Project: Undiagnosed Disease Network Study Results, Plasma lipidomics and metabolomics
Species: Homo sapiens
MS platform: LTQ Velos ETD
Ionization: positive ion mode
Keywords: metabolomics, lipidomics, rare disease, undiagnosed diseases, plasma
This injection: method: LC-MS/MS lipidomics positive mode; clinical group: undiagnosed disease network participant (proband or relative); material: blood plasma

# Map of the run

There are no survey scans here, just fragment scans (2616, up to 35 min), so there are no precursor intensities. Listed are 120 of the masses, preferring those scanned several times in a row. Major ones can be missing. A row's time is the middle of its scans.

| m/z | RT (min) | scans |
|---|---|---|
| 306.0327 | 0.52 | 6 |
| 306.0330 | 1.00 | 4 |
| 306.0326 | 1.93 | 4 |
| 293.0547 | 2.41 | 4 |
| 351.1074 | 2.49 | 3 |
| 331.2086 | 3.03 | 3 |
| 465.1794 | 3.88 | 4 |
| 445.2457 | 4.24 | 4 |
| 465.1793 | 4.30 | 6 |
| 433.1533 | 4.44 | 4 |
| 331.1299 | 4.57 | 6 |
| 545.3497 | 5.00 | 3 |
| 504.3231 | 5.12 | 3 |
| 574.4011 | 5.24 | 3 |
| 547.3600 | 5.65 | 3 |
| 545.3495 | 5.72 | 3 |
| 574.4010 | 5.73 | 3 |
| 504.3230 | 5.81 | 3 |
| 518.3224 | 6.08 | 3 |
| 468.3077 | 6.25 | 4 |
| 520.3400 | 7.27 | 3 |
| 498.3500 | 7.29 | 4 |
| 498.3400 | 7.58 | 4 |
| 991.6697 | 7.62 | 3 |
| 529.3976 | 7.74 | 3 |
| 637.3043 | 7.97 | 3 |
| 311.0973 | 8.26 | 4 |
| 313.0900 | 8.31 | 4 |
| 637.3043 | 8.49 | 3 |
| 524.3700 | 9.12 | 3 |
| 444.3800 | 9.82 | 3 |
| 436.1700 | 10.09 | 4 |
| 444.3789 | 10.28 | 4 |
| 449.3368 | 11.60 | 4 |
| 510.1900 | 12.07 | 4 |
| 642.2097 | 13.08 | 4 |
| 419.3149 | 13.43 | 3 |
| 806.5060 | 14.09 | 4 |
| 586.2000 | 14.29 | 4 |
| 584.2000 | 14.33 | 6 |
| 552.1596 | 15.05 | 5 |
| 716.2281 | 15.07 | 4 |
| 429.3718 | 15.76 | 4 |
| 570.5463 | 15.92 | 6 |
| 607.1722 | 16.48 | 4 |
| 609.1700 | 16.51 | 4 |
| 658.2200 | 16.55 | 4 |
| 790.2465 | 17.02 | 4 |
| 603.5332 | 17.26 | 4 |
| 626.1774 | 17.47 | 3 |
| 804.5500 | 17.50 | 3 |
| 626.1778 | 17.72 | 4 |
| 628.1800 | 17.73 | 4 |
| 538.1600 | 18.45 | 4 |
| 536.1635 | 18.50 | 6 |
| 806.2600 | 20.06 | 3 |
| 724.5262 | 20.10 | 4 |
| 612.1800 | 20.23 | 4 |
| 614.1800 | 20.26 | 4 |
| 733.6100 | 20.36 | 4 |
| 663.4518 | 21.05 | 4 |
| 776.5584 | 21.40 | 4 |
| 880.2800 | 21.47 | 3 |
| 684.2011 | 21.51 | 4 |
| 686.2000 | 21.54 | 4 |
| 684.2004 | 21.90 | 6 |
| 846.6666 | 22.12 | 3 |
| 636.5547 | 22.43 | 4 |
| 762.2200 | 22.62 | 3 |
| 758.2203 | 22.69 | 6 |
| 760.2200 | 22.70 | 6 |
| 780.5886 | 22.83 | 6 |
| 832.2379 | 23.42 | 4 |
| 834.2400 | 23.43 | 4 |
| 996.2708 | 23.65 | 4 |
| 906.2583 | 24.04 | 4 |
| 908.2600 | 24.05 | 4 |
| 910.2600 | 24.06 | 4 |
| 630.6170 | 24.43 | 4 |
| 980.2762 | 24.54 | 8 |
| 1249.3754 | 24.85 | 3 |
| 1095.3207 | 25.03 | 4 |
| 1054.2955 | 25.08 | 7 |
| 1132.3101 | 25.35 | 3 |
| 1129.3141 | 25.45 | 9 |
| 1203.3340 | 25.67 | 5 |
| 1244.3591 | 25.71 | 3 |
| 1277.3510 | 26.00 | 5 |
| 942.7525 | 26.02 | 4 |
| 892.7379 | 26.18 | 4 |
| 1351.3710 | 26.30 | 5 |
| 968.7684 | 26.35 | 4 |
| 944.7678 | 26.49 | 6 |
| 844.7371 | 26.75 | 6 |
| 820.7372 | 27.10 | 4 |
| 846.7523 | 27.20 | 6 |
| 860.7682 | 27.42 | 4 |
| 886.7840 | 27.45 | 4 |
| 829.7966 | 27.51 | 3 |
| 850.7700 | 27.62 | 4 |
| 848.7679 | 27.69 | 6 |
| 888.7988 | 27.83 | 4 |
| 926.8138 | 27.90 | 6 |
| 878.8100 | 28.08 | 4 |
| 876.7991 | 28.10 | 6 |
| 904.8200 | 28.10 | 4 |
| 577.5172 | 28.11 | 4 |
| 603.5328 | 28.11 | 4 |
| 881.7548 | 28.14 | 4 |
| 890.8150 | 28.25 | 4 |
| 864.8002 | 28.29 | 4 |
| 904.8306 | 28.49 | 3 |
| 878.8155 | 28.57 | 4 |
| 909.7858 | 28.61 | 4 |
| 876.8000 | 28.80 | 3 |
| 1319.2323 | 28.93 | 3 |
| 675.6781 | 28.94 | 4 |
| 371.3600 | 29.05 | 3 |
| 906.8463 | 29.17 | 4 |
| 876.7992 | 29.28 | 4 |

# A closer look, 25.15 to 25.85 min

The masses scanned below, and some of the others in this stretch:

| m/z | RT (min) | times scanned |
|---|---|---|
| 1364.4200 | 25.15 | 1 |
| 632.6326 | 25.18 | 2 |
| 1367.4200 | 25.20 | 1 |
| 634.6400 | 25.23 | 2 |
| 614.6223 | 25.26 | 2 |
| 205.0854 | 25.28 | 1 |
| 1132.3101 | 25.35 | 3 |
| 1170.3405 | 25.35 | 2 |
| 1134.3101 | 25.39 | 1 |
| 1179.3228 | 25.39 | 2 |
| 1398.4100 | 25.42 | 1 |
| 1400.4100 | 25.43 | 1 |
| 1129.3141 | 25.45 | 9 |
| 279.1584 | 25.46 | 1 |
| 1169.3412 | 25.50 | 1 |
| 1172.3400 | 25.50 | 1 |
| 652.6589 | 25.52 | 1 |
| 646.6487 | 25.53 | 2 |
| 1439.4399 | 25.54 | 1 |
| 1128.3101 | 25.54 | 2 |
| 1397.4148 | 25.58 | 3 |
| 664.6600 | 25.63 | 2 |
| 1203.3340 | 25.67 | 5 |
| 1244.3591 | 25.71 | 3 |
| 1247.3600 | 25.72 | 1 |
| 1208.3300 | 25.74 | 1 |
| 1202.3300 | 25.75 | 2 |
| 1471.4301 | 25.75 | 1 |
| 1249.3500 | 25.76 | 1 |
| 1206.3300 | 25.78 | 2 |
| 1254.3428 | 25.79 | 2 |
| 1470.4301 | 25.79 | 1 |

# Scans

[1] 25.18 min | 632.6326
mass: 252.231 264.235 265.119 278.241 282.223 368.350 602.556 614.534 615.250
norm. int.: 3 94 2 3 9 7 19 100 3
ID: Composition C42H82NO2+; not identified further. A better scan would help confirm this. Some main peaks are unassigned, so the spectrum may be mixed.

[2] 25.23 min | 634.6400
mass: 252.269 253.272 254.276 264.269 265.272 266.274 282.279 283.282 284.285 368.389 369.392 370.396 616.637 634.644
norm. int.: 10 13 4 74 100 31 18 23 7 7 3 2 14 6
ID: Tentative composition C42H82NO2+. The selected precursor is its M+2 isotope peak.

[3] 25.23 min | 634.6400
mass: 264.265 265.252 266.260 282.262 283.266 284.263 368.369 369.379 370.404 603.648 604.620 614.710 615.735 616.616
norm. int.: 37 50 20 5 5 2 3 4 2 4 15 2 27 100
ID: A weak lead: Cer 42:1;O2, C42H83NO3, [M+H-H2O]+. The selected precursor is its M+2 isotope peak.

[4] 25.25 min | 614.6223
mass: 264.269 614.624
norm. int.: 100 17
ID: Likely the lipid Cer 42:1;O2 (C42H83NO3, [M+H-2H2O]+).
Peak formulas, by exact mass: m/z 614.624 C42H80NO+ precursor; m/z 264.269 C18H34N+

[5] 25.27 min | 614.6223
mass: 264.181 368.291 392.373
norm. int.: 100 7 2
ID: Tentative composition C42H80NO+. Another ion of the same compound would help confirm this. Some main peaks are unassigned, so the spectrum may be mixed.

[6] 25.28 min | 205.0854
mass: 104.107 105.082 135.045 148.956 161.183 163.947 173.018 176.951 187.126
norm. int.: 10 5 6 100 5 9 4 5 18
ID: Composition C12H13O3+; not identified further. A better scan would help confirm this. Some main peaks are unassigned, so the spectrum may be mixed.

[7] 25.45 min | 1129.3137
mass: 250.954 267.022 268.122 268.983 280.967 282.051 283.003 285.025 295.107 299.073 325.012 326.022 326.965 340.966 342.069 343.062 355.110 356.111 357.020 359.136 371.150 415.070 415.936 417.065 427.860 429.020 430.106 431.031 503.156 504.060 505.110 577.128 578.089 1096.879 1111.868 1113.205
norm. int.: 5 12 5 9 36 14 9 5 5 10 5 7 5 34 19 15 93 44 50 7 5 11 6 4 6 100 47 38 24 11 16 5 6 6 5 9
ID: Reads as siloxane background ion. A better scan would help confirm this.

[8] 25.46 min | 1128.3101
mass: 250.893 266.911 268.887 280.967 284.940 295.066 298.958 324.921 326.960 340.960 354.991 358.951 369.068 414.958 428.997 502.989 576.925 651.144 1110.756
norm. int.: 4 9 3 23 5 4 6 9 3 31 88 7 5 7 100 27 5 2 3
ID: Reads as siloxane background ion. A better scan would help confirm this.

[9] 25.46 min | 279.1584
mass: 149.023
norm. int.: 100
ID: Ion C16H23O4+, likely [M+H]+ of C16H22O4; structure open. Likely class: Benzene and substituted derivatives.
Peak formulas, by exact mass: m/z 149.023 C8H5O3+ (C8H18O lost)
Ranked candidates for C16H22O4 [M+H]+: Dibutyl phthalate, CCCCOC(=O)c1ccccc1C(=O)OCCCC: 27%; Diisobutyl phthalate, CC(C)COC(=O)c1ccccc1C(=O)OCC(C)C: 6%; Octyl hydrogen phthalate, CCCCCCCCOC(=O)c1ccccc1C(=O)O: 5%; none of these: 62%

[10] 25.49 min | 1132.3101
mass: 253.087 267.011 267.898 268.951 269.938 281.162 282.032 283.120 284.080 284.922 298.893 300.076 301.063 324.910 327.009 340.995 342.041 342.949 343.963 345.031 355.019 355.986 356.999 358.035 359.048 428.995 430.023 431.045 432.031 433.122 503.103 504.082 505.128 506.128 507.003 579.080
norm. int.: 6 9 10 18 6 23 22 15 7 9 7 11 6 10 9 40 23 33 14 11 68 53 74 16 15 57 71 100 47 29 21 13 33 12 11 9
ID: Reads as siloxane background ion. A better scan would help confirm this.

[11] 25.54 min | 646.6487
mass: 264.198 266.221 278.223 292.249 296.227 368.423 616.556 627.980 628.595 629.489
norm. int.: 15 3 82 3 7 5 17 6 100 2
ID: Composition C43H84NO2+; not identified further. A better scan would help confirm this. Some main peaks are unassigned, so the spectrum may be mixed.

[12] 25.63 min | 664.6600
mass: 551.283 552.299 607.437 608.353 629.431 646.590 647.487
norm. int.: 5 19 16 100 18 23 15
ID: Tentative composition C43H86NO3+. A better scan would help confirm this. Some main peaks are unassigned, so the spectrum may be mixed.

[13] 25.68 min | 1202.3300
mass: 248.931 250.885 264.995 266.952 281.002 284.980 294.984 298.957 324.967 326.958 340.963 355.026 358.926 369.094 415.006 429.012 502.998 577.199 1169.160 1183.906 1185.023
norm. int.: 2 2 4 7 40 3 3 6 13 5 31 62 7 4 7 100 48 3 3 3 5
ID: Reads as siloxane background ion. A better scan would help confirm this.

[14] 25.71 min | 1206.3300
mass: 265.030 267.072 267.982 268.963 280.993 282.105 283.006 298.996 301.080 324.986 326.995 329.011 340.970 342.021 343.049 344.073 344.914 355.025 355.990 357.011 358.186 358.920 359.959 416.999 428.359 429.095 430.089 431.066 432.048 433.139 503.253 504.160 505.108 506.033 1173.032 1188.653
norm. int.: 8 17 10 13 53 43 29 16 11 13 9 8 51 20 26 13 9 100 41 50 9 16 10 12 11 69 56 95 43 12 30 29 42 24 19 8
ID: Reads as siloxane background ion. A better scan would help confirm this.

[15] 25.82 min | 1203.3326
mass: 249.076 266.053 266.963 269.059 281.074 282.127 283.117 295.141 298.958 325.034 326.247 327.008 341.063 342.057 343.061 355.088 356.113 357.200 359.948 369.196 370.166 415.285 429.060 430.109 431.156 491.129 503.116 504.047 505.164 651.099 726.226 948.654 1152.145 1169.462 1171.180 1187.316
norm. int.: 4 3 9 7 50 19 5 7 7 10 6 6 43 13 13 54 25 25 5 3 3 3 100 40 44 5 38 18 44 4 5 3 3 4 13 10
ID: Reads as siloxane background ion. A better scan would help confirm this.

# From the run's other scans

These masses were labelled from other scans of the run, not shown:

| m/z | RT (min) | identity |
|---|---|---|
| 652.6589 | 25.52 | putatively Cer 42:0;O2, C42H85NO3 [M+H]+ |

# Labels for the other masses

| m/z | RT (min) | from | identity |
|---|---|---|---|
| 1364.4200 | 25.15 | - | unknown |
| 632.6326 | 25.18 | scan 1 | probably C42H82NO2+ (the spectrum may be mixed) |
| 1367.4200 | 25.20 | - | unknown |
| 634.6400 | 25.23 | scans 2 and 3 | perhaps an isotope peak of C42H82NO2+ |
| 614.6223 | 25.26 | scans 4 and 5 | likely Cer 42:1;O2, C42H83NO3 [M+H-2H2O]+ |
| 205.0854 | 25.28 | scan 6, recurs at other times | probably C12H13O3+ (the spectrum may be mixed) (perhaps background, or a peak's tail) |
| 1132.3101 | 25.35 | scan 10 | probably a siloxane background ion |
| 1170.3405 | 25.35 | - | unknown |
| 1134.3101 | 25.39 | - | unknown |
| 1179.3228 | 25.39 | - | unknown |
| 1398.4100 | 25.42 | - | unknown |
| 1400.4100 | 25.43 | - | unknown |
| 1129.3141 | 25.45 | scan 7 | probably a siloxane background ion |
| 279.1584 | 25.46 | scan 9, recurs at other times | probably C16H22O4 [M+H]+ (perhaps background, or a peak's tail) |
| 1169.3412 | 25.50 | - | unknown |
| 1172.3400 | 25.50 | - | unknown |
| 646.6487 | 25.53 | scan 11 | probably C43H84NO2+ (the spectrum may be mixed) |
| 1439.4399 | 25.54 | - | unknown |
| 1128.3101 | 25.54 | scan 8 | probably a siloxane background ion |
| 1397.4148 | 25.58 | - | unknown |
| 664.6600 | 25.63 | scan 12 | tentatively C43H86NO3+ (the spectrum may be mixed) |
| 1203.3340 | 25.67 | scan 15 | probably a siloxane background ion |
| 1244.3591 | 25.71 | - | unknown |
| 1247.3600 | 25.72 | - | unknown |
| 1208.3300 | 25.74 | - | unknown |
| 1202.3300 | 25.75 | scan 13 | probably a siloxane background ion |
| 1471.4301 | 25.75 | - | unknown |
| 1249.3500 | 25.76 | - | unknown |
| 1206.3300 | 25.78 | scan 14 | probably a siloxane background ion |
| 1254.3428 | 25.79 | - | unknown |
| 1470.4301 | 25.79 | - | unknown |